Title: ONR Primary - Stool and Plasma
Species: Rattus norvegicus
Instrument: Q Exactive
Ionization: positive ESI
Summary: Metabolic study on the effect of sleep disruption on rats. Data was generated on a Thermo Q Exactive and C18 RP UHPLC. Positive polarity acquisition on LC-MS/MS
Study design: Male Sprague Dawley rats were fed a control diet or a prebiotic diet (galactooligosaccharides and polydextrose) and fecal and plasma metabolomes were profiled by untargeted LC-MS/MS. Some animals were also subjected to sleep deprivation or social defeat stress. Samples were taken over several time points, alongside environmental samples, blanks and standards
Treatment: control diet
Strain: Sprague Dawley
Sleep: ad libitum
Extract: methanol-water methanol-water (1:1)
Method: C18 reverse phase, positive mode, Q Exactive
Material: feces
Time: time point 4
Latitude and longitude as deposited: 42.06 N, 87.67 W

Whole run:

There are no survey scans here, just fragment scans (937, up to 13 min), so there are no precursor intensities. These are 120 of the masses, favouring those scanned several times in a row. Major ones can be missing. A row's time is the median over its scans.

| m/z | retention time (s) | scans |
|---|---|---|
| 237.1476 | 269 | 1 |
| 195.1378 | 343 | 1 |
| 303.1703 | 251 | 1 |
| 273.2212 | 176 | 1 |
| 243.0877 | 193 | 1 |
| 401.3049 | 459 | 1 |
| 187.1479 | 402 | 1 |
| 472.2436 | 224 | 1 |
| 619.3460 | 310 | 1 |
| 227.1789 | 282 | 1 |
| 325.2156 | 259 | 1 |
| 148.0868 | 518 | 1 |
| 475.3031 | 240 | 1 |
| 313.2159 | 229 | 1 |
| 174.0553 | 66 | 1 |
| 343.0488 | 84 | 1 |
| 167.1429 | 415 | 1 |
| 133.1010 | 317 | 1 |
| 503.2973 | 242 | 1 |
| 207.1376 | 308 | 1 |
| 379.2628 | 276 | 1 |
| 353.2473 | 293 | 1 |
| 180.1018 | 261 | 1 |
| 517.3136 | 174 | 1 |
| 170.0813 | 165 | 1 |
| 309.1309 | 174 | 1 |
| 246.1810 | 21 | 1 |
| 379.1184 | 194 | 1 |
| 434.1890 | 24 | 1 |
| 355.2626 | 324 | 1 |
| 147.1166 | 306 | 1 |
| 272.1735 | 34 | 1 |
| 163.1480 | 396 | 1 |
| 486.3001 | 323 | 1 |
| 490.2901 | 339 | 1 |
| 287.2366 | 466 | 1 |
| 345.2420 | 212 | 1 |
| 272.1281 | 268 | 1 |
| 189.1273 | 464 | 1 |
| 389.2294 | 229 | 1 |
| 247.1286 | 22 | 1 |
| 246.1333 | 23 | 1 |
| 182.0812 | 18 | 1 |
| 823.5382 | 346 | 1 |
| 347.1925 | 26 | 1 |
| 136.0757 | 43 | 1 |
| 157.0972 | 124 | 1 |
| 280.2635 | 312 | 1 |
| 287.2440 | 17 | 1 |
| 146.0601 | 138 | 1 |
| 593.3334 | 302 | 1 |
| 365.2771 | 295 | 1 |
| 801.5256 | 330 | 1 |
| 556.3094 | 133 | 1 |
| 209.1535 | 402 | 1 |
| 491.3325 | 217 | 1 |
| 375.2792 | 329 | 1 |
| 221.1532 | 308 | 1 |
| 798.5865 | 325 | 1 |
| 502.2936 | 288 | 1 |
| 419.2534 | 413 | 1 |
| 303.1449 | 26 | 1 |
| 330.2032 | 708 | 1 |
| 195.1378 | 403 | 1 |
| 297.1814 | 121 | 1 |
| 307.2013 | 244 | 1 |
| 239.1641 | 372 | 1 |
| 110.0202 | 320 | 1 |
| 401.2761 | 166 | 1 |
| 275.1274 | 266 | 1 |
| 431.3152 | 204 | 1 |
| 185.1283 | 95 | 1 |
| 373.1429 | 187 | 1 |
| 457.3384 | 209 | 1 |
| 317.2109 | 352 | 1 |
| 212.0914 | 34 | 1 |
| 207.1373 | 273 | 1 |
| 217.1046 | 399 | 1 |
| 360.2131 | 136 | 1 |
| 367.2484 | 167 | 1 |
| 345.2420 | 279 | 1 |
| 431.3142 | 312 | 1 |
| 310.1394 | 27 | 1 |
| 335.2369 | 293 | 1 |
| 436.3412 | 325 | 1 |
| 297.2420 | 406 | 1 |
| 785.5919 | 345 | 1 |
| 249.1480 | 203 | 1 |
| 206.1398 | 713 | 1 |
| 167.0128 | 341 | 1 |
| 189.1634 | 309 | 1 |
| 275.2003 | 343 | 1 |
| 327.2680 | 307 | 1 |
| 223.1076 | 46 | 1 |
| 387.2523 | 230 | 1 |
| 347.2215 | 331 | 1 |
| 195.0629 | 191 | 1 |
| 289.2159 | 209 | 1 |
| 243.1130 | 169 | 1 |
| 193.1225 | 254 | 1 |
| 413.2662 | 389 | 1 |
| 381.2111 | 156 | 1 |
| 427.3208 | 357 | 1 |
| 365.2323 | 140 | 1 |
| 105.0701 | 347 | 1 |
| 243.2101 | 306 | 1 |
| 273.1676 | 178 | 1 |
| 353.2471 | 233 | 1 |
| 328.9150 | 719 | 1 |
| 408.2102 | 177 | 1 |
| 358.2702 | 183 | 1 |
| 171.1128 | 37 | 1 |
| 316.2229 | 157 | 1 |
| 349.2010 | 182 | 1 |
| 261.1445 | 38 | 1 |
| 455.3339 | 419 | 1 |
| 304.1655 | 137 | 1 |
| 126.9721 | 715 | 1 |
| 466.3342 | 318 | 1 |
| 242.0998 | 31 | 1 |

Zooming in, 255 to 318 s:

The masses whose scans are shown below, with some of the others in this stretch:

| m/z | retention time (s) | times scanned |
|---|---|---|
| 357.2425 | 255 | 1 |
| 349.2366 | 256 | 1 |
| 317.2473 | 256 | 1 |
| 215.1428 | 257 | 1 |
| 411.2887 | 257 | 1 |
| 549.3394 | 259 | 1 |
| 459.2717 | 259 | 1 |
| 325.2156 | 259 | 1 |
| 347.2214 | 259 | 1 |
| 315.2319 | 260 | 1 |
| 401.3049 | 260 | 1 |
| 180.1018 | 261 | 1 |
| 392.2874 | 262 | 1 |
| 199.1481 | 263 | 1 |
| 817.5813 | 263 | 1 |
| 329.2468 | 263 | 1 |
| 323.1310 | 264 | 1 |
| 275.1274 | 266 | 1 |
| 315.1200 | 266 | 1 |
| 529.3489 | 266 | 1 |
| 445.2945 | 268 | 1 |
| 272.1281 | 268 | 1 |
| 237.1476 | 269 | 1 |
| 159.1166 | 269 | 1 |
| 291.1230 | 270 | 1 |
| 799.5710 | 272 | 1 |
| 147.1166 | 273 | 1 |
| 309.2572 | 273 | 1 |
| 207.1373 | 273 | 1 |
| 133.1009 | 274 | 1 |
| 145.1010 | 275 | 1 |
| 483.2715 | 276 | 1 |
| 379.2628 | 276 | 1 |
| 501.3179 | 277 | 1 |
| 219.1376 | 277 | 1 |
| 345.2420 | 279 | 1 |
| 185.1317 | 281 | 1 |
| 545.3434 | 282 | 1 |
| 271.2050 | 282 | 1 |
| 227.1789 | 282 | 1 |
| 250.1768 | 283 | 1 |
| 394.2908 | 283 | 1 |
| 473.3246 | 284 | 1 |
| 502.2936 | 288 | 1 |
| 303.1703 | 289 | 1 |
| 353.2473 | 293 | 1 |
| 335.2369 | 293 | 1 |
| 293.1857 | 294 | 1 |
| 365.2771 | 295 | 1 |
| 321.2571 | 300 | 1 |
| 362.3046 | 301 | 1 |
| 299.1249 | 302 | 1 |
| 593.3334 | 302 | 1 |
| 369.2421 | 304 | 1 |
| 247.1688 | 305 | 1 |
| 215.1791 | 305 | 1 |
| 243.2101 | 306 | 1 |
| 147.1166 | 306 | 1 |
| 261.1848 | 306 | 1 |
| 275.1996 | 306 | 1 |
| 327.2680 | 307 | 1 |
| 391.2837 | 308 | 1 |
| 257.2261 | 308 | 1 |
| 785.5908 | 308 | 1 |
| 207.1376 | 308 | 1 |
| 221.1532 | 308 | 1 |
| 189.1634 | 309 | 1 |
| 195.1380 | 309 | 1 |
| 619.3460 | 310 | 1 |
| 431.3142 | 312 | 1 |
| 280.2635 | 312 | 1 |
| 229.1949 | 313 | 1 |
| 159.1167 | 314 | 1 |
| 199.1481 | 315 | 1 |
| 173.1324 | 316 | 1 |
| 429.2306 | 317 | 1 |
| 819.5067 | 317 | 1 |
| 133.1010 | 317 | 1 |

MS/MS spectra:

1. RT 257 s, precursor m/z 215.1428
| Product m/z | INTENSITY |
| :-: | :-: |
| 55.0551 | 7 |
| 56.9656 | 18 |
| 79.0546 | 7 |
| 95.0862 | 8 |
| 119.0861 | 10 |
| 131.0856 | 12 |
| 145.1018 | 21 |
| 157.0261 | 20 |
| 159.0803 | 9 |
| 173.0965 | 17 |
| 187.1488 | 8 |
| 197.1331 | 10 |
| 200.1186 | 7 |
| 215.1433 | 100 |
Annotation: The ion is C15H19O+.
Candidates for C15H20O2 [M+H-H2O]+, with the chance of each: C=C1C(=O)OC2CC3(C)CCCC(=C)C3CC12 0.20 | Swartzianin D, CC1(C)C=C2C(=CC(=O)C2(C)O)C2(C)CC2C1 0.03 | none of these 0.77
Peak formulas, by exact mass: 55.0551 C4H7+ (C11H12O lost) | 79.0546 C6H7+ (C9H12O lost) | 95.0862 C7H11+ (C8H8O lost) | 119.0861 C9H11+ (C6H8O lost) | 131.0856 C10H11+ (C5H8O lost) | 145.1018 C11H13+ (C4H6O lost) | 159.0803 C11H11O+ (C4H8 lost) | 173.0965 C12H13O+ (C3H6 lost) | 187.1488 C14H19+ (CO lost) | 197.1331 C15H17+ (H2O lost) | 215.1433 C15H19O+ (precursor)

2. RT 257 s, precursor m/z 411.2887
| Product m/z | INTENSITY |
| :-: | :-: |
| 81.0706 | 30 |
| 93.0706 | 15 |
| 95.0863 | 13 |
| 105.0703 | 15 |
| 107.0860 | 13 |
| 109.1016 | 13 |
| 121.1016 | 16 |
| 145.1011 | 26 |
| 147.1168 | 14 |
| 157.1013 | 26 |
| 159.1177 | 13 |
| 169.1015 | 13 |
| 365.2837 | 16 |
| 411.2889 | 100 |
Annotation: The ion is C27H39O3+.
Peak formulas, by exact mass: 81.0706 C6H9+ | 93.0706 C7H9+ | 95.0863 C7H11+ | 105.0703 C8H9+ | 107.0860 C8H11+ | 109.1016 C8H13+ | 121.1016 C9H13+ | 145.1011 C11H13+ | 147.1168 C11H15+ | 157.1013 C12H13+ | 159.1177 C12H15+ | 169.1015 C13H13+ | 365.2837 C26H37O+ (CH2O2 lost) | 411.2889 C27H39O3+ (precursor)

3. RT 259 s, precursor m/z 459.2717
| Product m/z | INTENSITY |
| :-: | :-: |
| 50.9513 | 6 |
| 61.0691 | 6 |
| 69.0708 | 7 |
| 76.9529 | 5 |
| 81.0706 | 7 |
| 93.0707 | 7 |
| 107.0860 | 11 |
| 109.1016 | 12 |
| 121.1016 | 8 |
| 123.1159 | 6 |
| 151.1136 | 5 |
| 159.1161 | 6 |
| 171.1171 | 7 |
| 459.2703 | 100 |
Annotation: Tentative composition C25H40NaO6+.
Peak formulas, by exact mass: 69.0708 C5H9+ | 81.0706 C6H9+ | 93.0707 C7H9+ | 107.0860 C8H11+ | 109.1016 C8H13+ | 121.1016 C9H13+ | 171.1171 C13H15+ | 459.2703 C25H40NaO6+ (precursor)

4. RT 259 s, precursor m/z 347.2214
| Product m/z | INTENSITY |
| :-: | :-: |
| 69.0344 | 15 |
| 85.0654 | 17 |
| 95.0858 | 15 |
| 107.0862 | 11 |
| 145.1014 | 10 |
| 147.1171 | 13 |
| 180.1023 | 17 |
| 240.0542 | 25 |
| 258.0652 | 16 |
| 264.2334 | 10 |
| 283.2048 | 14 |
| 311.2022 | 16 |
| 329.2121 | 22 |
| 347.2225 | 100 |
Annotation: The ion is C21H31O4+.
Candidates for C21H30O4 [M+H]+, with the chance of each: CC(=O)C1CCC2C3=CC(=O)C4CC(O)C(O)CC4(C)C3CCC12C 0.13 | CC(=O)C1CCC2C3C(=O)C=C4CC(O)CCC4(C)C3C(O)CC12C 0.05 | none of these 0.82
Peak formulas, by exact mass: 69.0344 C4H5O+ | 85.0654 C5H9O+ | 95.0858 C7H11+ | 107.0862 C8H11+ | 145.1014 C11H13+ | 147.1171 C11H15+ | 311.2022 C21H27O2+ (2 H2O lost) | 329.2121 C21H29O3+ (H2O lost) | 347.2225 C21H31O4+ (precursor)

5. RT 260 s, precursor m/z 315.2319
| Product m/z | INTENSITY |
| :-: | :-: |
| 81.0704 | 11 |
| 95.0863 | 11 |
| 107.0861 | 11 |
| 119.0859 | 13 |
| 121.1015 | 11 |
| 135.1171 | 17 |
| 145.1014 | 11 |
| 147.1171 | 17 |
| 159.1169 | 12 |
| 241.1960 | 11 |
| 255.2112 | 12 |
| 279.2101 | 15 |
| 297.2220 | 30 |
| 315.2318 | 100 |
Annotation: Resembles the [M+H]+ spectrum of pregnenolone (CC(=O)C1CCC2C3CC=C4CC(O)CCC4(C)C3CCC12C, m/z 317.2475); the precursor differs by -H2. Likely C21H30O2, observed as [M+H]+. Suggests two fewer hydrogens (one more ring or double bond). The link is tentative.
Peak formulas, by exact mass: 81.0704 C6H9+ | 95.0863 C7H11+ | 107.0861 C8H11+ | 119.0859 C9H11+ (C12H20O2 lost) | 121.1015 C9H13+ (C12H18O2 lost) | 135.1171 C10H15+ (C11H16O2 lost) | 145.1014 C11H13+ (C10H18O2 lost) | 147.1171 C11H15+ (C10H16O2 lost) | 159.1169 C12H15+ (C9H16O2 lost) | 241.1960 C18H25+ (C3H6O2 lost) | 255.2112 C19H27+ (C2H4O2 lost) | 297.2220 C21H29O+ (H2O lost) | 315.2318 C21H31O2+ (precursor)

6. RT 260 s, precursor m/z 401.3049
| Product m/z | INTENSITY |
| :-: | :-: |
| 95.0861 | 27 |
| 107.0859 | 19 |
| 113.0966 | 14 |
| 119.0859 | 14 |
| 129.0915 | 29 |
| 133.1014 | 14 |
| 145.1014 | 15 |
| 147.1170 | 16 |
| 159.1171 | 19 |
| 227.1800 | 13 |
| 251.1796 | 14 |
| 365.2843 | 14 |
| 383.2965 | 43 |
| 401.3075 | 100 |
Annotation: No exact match. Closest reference: cholic acid, CC(CCC(=O)O)C1CCC2C3C(O)CC4CC(O)CCC4(C)C3CC(O)C12C ([M+H-2H2O]+ 373.2737), shifted by +28.0313 (+C2H4). That gives C26H41O3+. The formula is firmer than the structure.
Peak formulas, by exact mass: 95.0861 C7H11+ | 107.0859 C8H11+ | 119.0859 C9H11+ | 129.0915 C7H13O2+ | 133.1014 C10H13+ | 145.1014 C11H13+ | 147.1170 C11H15+ | 159.1171 C12H15+ | 227.1800 C17H23+ (C9H18O3 lost) | 365.2843 C26H37O+ (2 H2O lost) | 383.2965 C26H39O2+ (H2O lost) | 401.3075 C26H41O3+ (precursor)

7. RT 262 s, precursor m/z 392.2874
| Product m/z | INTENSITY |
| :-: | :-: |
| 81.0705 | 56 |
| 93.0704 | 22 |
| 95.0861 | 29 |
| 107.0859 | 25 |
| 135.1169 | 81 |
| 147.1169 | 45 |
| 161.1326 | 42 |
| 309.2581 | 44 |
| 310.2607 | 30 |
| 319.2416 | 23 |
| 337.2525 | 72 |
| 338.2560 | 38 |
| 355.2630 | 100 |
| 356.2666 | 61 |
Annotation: Likely 12-Ketolithocholic acid, CC(CCC(=O)O)C1CCC2C3CCC4CC(O)CCC4(C)C3CC(=O)C12C or a close isomer (C24H38O4, [M+H]+). Class: Steroids and steroid derivatives. What was isolated is the M+1 isotope of that ion.

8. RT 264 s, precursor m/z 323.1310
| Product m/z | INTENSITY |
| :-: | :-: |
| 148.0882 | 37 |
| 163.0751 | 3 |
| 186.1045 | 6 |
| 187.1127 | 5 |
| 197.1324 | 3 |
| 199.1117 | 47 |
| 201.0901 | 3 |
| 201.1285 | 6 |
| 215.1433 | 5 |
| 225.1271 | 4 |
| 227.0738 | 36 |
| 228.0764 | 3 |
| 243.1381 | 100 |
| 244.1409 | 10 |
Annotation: Formula candidates: C17H23O4S+, score 0.88. If right, neutral C17H22O4S, [M+H]+. If C17H23O4S+: assigned ions: 243.1381 C16H19O2+, 227.0738 C11H15O3S+, 215.1433 C15H19O+, 201.1285 C14H17O+, 199.1117 C14H15O+, 187.1127 C13H15O+.

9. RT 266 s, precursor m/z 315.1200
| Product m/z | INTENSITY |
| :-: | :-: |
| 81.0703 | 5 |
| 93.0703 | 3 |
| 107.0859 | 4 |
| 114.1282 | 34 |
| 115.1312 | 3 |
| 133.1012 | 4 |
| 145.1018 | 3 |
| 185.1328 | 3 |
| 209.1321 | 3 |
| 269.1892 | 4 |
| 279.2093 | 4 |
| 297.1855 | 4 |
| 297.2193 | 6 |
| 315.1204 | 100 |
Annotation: Tentative composition C16H20NaO5+. This ion alone may not settle the call.

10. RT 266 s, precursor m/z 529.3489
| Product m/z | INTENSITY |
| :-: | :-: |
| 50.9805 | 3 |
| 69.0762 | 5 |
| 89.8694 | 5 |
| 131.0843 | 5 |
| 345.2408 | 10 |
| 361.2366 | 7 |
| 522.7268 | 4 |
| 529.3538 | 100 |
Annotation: Tentative composition C30H50NaO6+. A better scan would help confirm this.
Peak formulas, by exact mass: 345.2408 C20H34NaO3+ (C10H16O3 lost) | 361.2366 C20H34NaO4+ (C10H16O2 lost) | 529.3538 C30H50NaO6+ (precursor)

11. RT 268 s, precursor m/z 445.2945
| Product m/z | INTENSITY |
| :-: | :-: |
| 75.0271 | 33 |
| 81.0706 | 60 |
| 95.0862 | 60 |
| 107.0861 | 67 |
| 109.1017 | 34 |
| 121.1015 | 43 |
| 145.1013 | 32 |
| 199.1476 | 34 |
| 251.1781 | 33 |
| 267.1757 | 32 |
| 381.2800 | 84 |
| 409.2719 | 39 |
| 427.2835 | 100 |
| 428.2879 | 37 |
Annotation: The ion is C27H41O5+.
Peak formulas, by exact mass: 81.0706 C6H9+ | 95.0862 C7H11+ | 107.0861 C8H11+ | 109.1017 C8H13+ | 121.1015 C9H13+ | 145.1013 C11H13+ | 199.1476 C15H19+ | 267.1757 C19H23O+ (C8H18O4 lost) | 381.2800 C26H37O2+ (CH2O2 + H2O lost)

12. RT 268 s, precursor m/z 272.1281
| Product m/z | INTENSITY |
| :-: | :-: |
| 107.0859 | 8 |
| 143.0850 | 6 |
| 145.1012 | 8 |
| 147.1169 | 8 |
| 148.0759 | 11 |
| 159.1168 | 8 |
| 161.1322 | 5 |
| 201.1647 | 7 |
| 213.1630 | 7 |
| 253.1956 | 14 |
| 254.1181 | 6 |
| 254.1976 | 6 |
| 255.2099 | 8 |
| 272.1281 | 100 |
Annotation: Likely formula C16H17NO3 ([M+H]+, ion C16H18NO3+). A better scan would help confirm this.
Peak formulas, by exact mass: 107.0859 C8H11+ (C8H7NO3 lost) | 143.0850 C11H11+ (C5H7NO3 lost) | 145.1012 C11H13+ (C5H5NO3 lost) | 147.1169 C11H15+ (C5H3NO3 lost) | 148.0759 C9H10NO+ (C7H8O2 lost) | 159.1168 C12H15+ (C4H3NO3 lost) | 254.1181 C16H16NO2+ (H2O lost) | 272.1281 C16H18NO3+ (precursor)

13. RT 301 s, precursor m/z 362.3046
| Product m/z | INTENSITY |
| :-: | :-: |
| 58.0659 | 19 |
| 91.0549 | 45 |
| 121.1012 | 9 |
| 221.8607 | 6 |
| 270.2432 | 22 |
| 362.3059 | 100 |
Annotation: Likely formula C23H40NO2 ([M]+, ion C23H40NO2+).
Candidates for C23H40NO2 [M]+, with the chance of each: benzyl-(2-dodecoxy-2-oxoethyl)-dimethylazanium, CCCCCCCCCCCCOC(=O)C[N+](C)(C)Cc1ccccc1 0.35 | C[N+](C)(CCCCCCCCCCCCCC(=O)O)Cc1ccccc1 0.10 | none of these 0.55
Peak formulas, by exact mass: 58.0659 C3H8N+ | 91.0549 C7H7+ | 121.1012 C9H13+ | 270.2432 C16H32NO2+ (C7H8 lost) | 362.3059 C23H40NO2+ (precursor)

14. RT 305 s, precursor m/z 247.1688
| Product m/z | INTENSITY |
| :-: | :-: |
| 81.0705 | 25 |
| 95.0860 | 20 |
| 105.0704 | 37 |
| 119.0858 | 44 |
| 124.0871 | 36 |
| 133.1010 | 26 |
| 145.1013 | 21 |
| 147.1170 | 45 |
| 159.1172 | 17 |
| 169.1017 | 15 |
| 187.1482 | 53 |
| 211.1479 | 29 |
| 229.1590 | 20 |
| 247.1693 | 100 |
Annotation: The ion is C16H23O2+.
Peak formulas, by exact mass: 81.0705 C6H9+ (C10H14O2 lost) | 95.0860 C7H11+ (C9H12O2 lost) | 105.0704 C8H9+ (C8H14O2 lost) | 119.0858 C9H11+ (C7H12O2 lost) | 133.1010 C10H13+ (C6H10O2 lost) | 145.1013 C11H13+ (C5H10O2 lost) | 147.1170 C11H15+ (C5H8O2 lost) | 159.1172 C12H15+ (C4H8O2 lost) | 169.1017 C13H13+ | 187.1482 C14H19+ (C2H4O2 lost) | 211.1479 C16H19+ (2 H2O lost) | 229.1590 C16H21O+ (H2O lost) | 247.1693 C16H23O2+ (precursor)

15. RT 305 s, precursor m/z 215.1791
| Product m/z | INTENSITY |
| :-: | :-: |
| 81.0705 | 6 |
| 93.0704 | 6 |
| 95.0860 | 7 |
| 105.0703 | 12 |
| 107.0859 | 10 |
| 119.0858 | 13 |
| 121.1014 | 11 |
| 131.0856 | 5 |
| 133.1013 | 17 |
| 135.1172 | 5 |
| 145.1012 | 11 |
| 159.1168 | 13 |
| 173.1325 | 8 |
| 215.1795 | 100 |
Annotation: The ion is C16H23+. Possibly formed in the source.
Peak formulas, by exact mass: 81.0705 C6H9+ (C10H14 lost) | 93.0704 C7H9+ (C9H14 lost) | 95.0860 C7H11+ (C9H12 lost) | 105.0703 C8H9+ (C8H14 lost) | 107.0859 C8H11+ (C8H12 lost) | 119.0858 C9H11+ (C7H12 lost) | 121.1014 C9H13+ (C7H10 lost) | 131.0856 C10H11+ (C6H12 lost) | 133.1013 C10H13+ (C6H10 lost) | 135.1172 C10H15+ (C6H8 lost) | 145.1012 C11H13+ (C5H10 lost) | 159.1168 C12H15+ (C4H8 lost) | 173.1325 C13H17+ (C3H6 lost) | 215.1795 C16H23+ (precursor)

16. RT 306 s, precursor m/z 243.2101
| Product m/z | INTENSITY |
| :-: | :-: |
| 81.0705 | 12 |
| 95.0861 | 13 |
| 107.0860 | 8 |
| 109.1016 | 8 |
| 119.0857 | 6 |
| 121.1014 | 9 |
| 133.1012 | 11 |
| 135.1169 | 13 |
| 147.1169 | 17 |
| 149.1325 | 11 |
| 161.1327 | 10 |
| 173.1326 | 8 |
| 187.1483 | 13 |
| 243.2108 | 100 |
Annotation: The ion is C18H27+.
Peak formulas, by exact mass: 81.0705 C6H9+ (C12H18 lost) | 95.0861 C7H11+ (C11H16 lost) | 107.0860 C8H11+ (C10H16 lost) | 109.1016 C8H13+ (C10H14 lost) | 119.0857 C9H11+ (C9H16 lost) | 121.1014 C9H13+ (C9H14 lost) | 133.1012 C10H13+ (C8H14 lost) | 135.1169 C10H15+ (C8H12 lost) | 147.1169 C11H15+ (C7H12 lost) | 149.1325 C11H17+ (C7H10 lost) | 161.1327 C12H17+ (C6H10 lost) | 173.1326 C13H17+ (C5H10 lost) | 187.1483 C14H19+ (C4H8 lost) | 243.2108 C18H27+ (precursor)

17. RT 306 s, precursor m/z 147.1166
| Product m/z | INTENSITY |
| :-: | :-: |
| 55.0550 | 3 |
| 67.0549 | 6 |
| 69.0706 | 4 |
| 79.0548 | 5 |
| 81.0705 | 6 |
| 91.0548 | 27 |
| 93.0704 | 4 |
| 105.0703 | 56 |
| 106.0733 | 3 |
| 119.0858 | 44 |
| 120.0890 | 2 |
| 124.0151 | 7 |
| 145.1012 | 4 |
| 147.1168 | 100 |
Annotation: The ion is C11H15+.
Peak formulas, by exact mass: 55.0550 C4H7+ (C7H8 lost) | 67.0549 C5H7+ (C6H8 lost) | 69.0706 C5H9+ (C6H6 lost) | 79.0548 C6H7+ (C5H8 lost) | 81.0705 C6H9+ (C5H6 lost) | 91.0548 C7H7+ (C4H8 lost) | 93.0704 C7H9+ (C4H6 lost) | 105.0703 C8H9+ (C3H6 lost) | 119.0858 C9H11+ (C2H4 lost) | 147.1168 C11H15+ (precursor)

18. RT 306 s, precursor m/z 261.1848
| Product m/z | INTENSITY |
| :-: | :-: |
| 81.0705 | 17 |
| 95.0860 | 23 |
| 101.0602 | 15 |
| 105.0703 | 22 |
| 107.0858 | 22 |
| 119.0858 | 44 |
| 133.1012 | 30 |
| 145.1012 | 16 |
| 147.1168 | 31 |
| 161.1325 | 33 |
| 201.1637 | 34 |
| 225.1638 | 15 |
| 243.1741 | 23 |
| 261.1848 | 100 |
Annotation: The ion is C17H25O2+.
Peak formulas, by exact mass: 81.0705 C6H9+ (C11H16O2 lost) | 95.0860 C7H11+ (C10H14O2 lost) | 101.0602 C5H9O2+ (C12H16 lost) | 105.0703 C8H9+ (C9H16O2 lost) | 107.0858 C8H11+ (C9H14O2 lost) | 119.0858 C9H11+ (C8H14O2 lost) | 133.1012 C10H13+ (C7H12O2 lost) | 145.1012 C11H13+ (C6H12O2 lost) | 147.1168 C11H15+ (C6H10O2 lost) | 161.1325 C12H17+ (C5H8O2 lost) | 201.1637 C15H21+ (C2H4O2 lost) | 225.1638 C17H21+ (2 H2O lost) | 243.1741 C17H23O+ (H2O lost) | 261.1848 C17H25O2+ (precursor)

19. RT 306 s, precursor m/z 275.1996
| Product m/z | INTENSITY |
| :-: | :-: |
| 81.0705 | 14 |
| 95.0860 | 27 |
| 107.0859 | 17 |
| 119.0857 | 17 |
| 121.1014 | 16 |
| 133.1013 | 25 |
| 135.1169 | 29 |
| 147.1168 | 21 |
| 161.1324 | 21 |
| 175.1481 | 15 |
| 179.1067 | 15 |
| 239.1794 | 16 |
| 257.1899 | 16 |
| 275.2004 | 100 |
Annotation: The ion is C18H27O2+.
Peak formulas, by exact mass: 81.0705 C6H9+ (C12H18O2 lost) | 95.0860 C7H11+ (C11H16O2 lost) | 107.0859 C8H11+ (C10H16O2 lost) | 119.0857 C9H11+ (C9H16O2 lost) | 121.1014 C9H13+ (C9H14O2 lost) | 133.1013 C10H13+ (C8H14O2 lost) | 135.1169 C10H15+ (C8H12O2 lost) | 147.1168 C11H15+ (C7H12O2 lost) | 161.1324 C12H17+ (C6H10O2 lost) | 175.1481 C13H19+ (C5H8O2 lost) | 179.1067 C11H15O2+ (C7H12 lost) | 239.1794 C18H23+ (2 H2O lost) | 257.1899 C18H25O+ (H2O lost) | 275.2004 C18H27O2+ (precursor)

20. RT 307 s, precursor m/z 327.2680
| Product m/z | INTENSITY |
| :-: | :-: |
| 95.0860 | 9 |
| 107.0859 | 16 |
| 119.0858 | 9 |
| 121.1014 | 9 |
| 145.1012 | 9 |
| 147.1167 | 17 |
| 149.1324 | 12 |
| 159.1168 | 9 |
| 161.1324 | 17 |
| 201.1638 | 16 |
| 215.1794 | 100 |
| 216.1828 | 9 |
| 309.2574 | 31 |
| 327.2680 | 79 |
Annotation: The ion is C23H35O+. Class: Steroids and steroid derivatives.
Peak formulas, by exact mass: 95.0860 C7H11+ | 107.0859 C8H11+ | 119.0858 C9H11+ | 121.1014 C9H13+ | 145.1012 C11H13+ (C12H22O lost) | 147.1167 C11H15+ (C12H20O lost) | 149.1324 C11H17+ (C12H18O lost) | 159.1168 C12H15+ (C11H20O lost) | 161.1324 C12H17+ (C11H18O lost) | 201.1638 C15H21+ (C8H14O lost) | 215.1794 C16H23+ (C7H12O lost) | 309.2574 C23H33+ (H2O lost) | 327.2680 C23H35O+ (precursor)

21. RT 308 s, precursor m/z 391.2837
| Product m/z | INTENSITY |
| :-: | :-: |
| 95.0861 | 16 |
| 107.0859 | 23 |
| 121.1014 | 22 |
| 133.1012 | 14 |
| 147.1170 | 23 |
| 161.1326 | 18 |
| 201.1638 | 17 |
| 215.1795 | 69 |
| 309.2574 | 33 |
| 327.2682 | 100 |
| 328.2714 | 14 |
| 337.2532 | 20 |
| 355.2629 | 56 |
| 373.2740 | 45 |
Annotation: [M+H]+ of 12-Ketolithocholic acid (C24H38O4); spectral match. CC(CCC(=O)O)C1CCC2C3CCC4CC(O)CCC4(C)C3CC(=O)C12C. Compound class: Steroids and steroid derivatives.
Peak formulas, by exact mass: 95.0861 C7H11+ | 107.0859 C8H11+ | 121.1014 C9H13+ | 133.1012 C10H13+ | 147.1170 C11H15+ | 161.1326 C12H17+ | 201.1638 C15H21+ (C9H18O4 lost) | 215.1795 C16H23+ (C8H16O4 lost) | 309.2574 C23H33+ | 327.2682 C23H35O+ (CH2O2 + H2O lost) | 337.2532 C24H33O+ (3 H2O lost) | 355.2629 C24H35O2+ (2 H2O lost) | 373.2740 C24H37O3+ (H2O lost)

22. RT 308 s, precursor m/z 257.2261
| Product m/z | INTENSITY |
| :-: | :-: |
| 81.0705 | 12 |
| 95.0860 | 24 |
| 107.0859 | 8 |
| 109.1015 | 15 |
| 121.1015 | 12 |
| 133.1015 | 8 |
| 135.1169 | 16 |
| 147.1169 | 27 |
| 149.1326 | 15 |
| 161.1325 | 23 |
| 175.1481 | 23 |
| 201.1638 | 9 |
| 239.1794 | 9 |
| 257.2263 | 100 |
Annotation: The ion is C19H29+.
Candidates, with the chance of each: Androstane-3,17-diol, CC12CCC3C(CCC4CC(O)CCC43C)C1CCC2O as [M+H-2H2O]+ 0.17 | CC12CCCC1C1CC=C3CC(O)CCC3(C)C1CC2 as [M+H-H2O]+ 0.09 | CC12CCCC=C1CCC1C2CCC2(C)C(O)CCC12 as [M+H-H2O]+ 0.09 | none of these 0.65
Peak formulas, by exact mass: 81.0705 C6H9+ (C13H20 lost) | 95.0860 C7H11+ (C12H18 lost) | 107.0859 C8H11+ (C11H18 lost) | 109.1015 C8H13+ (C11H16 lost) | 121.1015 C9H13+ (C10H16 lost) | 133.1015 C10H13+ (C9H16 lost) | 135.1169 C10H15+ (C9H14 lost) | 147.1169 C11H15+ (C8H14 lost) | 149.1326 C11H17+ (C8H12 lost) | 161.1325 C12H17+ (C7H12 lost) | 175.1481 C13H19+ (C6H10 lost) | 201.1638 C15H21+ (C4H8 lost) | 257.2263 C19H29+ (precursor)

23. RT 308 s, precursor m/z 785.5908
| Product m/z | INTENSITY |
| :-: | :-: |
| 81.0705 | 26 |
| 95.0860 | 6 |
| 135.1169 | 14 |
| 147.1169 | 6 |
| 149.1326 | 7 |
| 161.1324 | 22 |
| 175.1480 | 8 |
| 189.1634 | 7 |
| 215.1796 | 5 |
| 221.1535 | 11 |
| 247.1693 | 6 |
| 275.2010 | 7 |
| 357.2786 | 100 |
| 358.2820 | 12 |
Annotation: The ion is C48H81O8+.
Peak formulas, by exact mass: 81.0705 C6H9+ | 95.0860 C7H11+ | 135.1169 C10H15+ | 147.1169 C11H15+ | 149.1326 C11H17+ | 161.1324 C12H17+ | 175.1480 C13H19+ | 189.1634 C14H21+ | 215.1796 C16H23+ | 221.1535 C14H21O2+ | 247.1693 C16H23O2+ | 275.2010 C18H27O2+ | 357.2786 C24H37O2+

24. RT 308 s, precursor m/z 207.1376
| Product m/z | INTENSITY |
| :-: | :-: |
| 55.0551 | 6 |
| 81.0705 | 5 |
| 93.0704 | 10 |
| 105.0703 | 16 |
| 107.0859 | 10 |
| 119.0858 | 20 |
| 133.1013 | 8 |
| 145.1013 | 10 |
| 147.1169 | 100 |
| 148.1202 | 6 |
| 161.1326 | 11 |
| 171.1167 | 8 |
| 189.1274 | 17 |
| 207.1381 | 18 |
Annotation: The ion is C13H19O2+.
Peak formulas, by exact mass: 55.0551 C4H7+ (C9H12O2 lost) | 81.0705 C6H9+ (C7H10O2 lost) | 93.0704 C7H9+ (C6H10O2 lost) | 105.0703 C8H9+ (C5H10O2 lost) | 107.0859 C8H11+ (C5H8O2 lost) | 119.0858 C9H11+ (C4H8O2 lost) | 133.1013 C10H13+ (C3H6O2 lost) | 145.1013 C11H13+ (C2H6O2 lost) | 147.1169 C11H15+ (C2H4O2 lost) | 161.1326 C12H17+ (CH2O2 lost) | 171.1167 C13H15+ (2 H2O lost) | 189.1274 C13H17O+ (H2O lost) | 207.1381 C13H19O2+ (precursor)

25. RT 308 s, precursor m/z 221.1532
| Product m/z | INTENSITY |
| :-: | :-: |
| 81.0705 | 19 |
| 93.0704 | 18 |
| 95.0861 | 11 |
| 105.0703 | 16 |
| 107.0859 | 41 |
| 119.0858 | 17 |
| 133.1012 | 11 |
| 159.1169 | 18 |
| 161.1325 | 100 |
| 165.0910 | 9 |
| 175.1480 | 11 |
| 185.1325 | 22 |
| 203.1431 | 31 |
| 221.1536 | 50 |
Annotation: Likely formula C14H20O2 ([M+H]+, ion C14H21O2+).
Peak formulas, by exact mass: 81.0705 C6H9+ (C8H12O2 lost) | 93.0704 C7H9+ (C7H12O2 lost) | 95.0861 C7H11+ (C7H10O2 lost) | 105.0703 C8H9+ (C6H12O2 lost) | 107.0859 C8H11+ (C6H10O2 lost) | 119.0858 C9H11+ (C5H10O2 lost) | 133.1012 C10H13+ (C4H8O2 lost) | 159.1169 C12H15+ (C2H6O2 lost) | 161.1325 C12H17+ (C2H4O2 lost) | 165.0910 C10H13O2+ (C4H8 lost) | 175.1480 C13H19+ (CH2O2 lost) | 185.1325 C14H17+ (2 H2O lost) | 203.1431 C14H19O+ (H2O lost) | 221.1536 C14H21O2+ (precursor)

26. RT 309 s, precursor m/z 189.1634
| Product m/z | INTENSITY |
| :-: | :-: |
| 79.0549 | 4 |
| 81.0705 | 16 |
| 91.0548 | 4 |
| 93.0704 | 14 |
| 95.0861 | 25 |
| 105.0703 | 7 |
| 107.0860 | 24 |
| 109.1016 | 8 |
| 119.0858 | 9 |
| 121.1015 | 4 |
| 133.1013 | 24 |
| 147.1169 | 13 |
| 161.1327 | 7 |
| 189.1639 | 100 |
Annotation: The ion is C14H21+.
Peak formulas, by exact mass: 79.0549 C6H7+ (C8H14 lost) | 81.0705 C6H9+ (C8H12 lost) | 91.0548 C7H7+ (C7H14 lost) | 93.0704 C7H9+ (C7H12 lost) | 95.0861 C7H11+ (C7H10 lost) | 105.0703 C8H9+ (C6H12 lost) | 107.0860 C8H11+ (C6H10 lost) | 109.1016 C8H13+ (C6H8 lost) | 119.0858 C9H11+ (C5H10 lost) | 121.1015 C9H13+ (C5H8 lost) | 133.1013 C10H13+ (C4H8 lost) | 147.1169 C11H15+ (C3H6 lost) | 161.1327 C12H17+ (C2H4 lost) | 189.1639 C14H21+ (precursor)

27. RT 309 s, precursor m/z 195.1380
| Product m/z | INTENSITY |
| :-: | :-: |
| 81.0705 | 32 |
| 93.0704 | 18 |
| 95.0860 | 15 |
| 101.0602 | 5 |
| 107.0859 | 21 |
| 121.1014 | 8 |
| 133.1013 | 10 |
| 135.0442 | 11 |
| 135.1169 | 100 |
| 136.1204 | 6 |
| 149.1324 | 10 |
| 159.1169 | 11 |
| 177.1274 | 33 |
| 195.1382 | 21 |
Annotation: The ion is C12H19O2+.
Peak formulas, by exact mass: 81.0705 C6H9+ (C6H10O2 lost) | 93.0704 C7H9+ (C5H10O2 lost) | 95.0860 C7H11+ (C5H8O2 lost) | 101.0602 C5H9O2+ (C7H10 lost) | 107.0859 C8H11+ (C4H8O2 lost) | 121.1014 C9H13+ (C3H6O2 lost) | 133.1013 C10H13+ (C2H6O2 lost) | 135.1169 C10H15+ (C2H4O2 lost) | 149.1324 C11H17+ (CH2O2 lost) | 159.1169 C12H15+ (2 H2O lost) | 177.1274 C12H17O+ (H2O lost) | 195.1382 C12H19O2+ (precursor)

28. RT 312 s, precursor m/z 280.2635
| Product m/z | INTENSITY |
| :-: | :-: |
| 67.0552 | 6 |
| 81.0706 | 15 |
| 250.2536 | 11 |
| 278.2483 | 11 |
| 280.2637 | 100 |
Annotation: The ion is C18H34NO+.
Peak formulas, by exact mass: 67.0552 C5H7+ | 81.0706 C6H9+ (C12H25NO lost) | 250.2536 C17H32N+ (CH2O lost) | 280.2637 C18H34NO+ (precursor)

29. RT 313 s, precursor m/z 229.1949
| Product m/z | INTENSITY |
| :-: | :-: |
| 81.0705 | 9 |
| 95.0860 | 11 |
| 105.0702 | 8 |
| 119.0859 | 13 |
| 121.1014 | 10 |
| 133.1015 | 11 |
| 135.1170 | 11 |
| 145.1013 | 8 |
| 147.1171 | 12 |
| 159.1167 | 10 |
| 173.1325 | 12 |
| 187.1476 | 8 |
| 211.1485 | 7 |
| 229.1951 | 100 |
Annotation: The ion is C17H25+.
Peak formulas, by exact mass: 81.0705 C6H9+ (C11H16 lost) | 95.0860 C7H11+ (C10H14 lost) | 105.0702 C8H9+ (C9H16 lost) | 119.0859 C9H11+ (C8H14 lost) | 121.1014 C9H13+ (C8H12 lost) | 133.1015 C10H13+ (C7H12 lost) | 135.1170 C10H15+ (C7H10 lost) | 145.1013 C11H13+ (C6H12 lost) | 147.1171 C11H15+ (C6H10 lost) | 159.1167 C12H15+ (C5H10 lost) | 173.1325 C13H17+ (C4H8 lost) | 187.1476 C14H19+ (C3H6 lost) | 229.1951 C17H25+ (precursor)

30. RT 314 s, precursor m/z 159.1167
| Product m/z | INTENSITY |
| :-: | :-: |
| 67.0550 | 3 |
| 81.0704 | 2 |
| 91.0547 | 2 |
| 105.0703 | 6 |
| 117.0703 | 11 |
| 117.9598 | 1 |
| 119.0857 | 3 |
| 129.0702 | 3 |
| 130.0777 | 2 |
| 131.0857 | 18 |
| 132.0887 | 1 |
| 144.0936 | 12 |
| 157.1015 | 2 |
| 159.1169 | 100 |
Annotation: The ion is C12H15+.
Peak formulas, by exact mass: 67.0550 C5H7+ (C7H8 lost) | 81.0704 C6H9+ (C6H6 lost) | 91.0547 C7H7+ (C5H8 lost) | 105.0703 C8H9+ (C4H6 lost) | 117.0703 C9H9+ (C3H6 lost) | 119.0857 C9H11+ (C3H4 lost) | 129.0702 C10H9+ (C2H6 lost) | 131.0857 C10H11+ (C2H4 lost) | 144.0936 C11H12+• | 159.1169 C12H15+ (precursor)

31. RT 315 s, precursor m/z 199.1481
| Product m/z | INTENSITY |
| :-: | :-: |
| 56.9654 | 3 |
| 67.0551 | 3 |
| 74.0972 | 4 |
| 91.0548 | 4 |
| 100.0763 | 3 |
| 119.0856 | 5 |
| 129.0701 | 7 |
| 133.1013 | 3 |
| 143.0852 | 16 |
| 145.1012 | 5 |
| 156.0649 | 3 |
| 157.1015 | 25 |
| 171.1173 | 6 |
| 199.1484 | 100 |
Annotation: The ion is C15H19+.
Peak formulas, by exact mass: 67.0551 C5H7+ (C10H12 lost) | 91.0548 C7H7+ (C8H12 lost) | 119.0856 C9H11+ (C6H8 lost) | 129.0701 C10H9+ (C5H10 lost) | 133.1013 C10H13+ (C5H6 lost) | 143.0852 C11H11+ (C4H8 lost) | 145.1012 C11H13+ (C4H6 lost) | 157.1015 C12H13+ (C3H6 lost) | 171.1173 C13H15+ (C2H4 lost) | 199.1484 C15H19+ (precursor)

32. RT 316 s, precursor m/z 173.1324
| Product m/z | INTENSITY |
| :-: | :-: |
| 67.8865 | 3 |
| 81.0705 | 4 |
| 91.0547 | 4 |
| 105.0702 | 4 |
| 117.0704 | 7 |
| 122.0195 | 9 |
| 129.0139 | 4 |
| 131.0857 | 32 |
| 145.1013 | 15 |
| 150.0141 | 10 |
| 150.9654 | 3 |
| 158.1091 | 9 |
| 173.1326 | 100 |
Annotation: The ion is C13H17+.
Candidates, with the chance of each: 4,6,7-trimethyl-1,2,3,4-tetrahydronaphthalen-1-ol, Cc1cc2c(cc1C)C(O)CCC2C as [M+H-H2O]+ 0.05 | 2,2,4,7-tetramethyl-1,3-dihydroinden-1-ol, Cc1ccc(C)c2c1CC(C)(C)C2O as [M+H-H2O]+ 0.04 | 1,1,6-Trimethyl-1,2-dihydronaphthalene, Cc1ccc2c(c1)C=CCC2(C)C as [M+H]+ 0.03 | none of these 0.88
Peak formulas, by exact mass: 81.0705 C6H9+ (C7H8 lost) | 91.0547 C7H7+ (C6H10 lost) | 105.0702 C8H9+ (C5H8 lost) | 117.0704 C9H9+ (C4H8 lost) | 131.0857 C10H11+ (C3H6 lost) | 145.1013 C11H13+ (C2H4 lost) | 158.1091 C12H14+• | 173.1326 C13H17+ (precursor)

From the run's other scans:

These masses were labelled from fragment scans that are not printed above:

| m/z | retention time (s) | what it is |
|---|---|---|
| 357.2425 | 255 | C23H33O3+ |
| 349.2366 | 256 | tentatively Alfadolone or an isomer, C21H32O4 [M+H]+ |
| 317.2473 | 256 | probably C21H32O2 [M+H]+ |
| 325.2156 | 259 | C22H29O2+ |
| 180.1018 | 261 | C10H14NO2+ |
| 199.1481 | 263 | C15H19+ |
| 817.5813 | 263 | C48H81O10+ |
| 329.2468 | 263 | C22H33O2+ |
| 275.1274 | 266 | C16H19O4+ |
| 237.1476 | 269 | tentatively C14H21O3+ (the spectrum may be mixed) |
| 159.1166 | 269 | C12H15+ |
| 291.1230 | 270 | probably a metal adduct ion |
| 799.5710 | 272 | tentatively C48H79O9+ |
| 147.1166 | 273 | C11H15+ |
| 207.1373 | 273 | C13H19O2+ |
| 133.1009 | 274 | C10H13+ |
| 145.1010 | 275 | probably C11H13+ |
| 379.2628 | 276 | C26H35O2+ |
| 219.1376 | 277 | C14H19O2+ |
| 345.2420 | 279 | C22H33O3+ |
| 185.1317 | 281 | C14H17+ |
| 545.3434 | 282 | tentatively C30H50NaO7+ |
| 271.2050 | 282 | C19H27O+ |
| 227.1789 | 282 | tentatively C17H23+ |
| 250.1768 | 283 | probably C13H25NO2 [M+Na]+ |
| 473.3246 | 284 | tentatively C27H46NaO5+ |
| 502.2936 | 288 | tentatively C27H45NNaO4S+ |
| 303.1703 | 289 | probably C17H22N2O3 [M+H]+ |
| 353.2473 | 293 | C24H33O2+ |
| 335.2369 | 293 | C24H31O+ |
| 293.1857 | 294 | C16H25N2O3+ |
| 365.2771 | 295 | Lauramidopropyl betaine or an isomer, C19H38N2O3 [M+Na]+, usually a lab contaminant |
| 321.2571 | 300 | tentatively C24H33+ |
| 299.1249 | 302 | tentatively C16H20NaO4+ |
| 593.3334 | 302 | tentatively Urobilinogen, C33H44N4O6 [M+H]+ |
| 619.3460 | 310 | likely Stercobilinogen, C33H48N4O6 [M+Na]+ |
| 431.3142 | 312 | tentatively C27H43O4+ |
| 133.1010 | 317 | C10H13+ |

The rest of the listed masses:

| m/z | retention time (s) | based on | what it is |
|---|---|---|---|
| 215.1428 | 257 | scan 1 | C15H19O+ |
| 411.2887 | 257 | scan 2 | C27H39O3+ |
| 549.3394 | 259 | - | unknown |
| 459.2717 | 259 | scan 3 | tentatively C25H40NaO6+ |
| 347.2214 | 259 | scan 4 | C21H31O4+ |
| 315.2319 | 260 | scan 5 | probably C21H30O2 [M+H]+ |
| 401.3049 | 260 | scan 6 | C26H41O3+ |
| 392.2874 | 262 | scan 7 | perhaps an isotope peak of C24H39O4+ |
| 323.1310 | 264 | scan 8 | unknown |
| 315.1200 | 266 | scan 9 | tentatively C16H20NaO5+ |
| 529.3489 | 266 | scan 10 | tentatively C30H50NaO6+ |
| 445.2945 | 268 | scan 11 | C27H41O5+ |
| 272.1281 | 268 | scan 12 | probably C16H17NO3 [M+H]+ |
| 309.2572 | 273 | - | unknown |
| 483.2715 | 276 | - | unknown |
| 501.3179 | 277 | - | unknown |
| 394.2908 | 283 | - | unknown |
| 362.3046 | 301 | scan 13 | probably C23H40NO2 [M]+ |
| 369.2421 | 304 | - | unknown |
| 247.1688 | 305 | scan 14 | C16H23O2+ |
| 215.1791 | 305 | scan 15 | C16H23+ |
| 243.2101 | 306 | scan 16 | C18H27+ |
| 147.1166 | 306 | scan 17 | C11H15+ |
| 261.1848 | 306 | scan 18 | C17H25O2+ |
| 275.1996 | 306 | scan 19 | C18H27O2+ |
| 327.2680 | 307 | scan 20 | C23H35O+ |
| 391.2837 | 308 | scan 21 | putatively 12-Ketolithocholic acid, C24H38O4 [M+H]+ |
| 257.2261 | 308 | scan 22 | C19H29+ |
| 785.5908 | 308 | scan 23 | C48H81O8+ |
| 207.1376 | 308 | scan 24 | C13H19O2+ |
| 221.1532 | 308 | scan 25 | probably C14H20O2 [M+H]+ |
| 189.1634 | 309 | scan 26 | C14H21+ |
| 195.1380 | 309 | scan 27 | C12H19O2+ |
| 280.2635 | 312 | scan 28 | C18H34NO+ |
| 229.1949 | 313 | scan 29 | C17H25+ |
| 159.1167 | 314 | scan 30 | C12H15+ |
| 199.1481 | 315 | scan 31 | C15H19+ |
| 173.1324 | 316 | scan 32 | C13H17+ |
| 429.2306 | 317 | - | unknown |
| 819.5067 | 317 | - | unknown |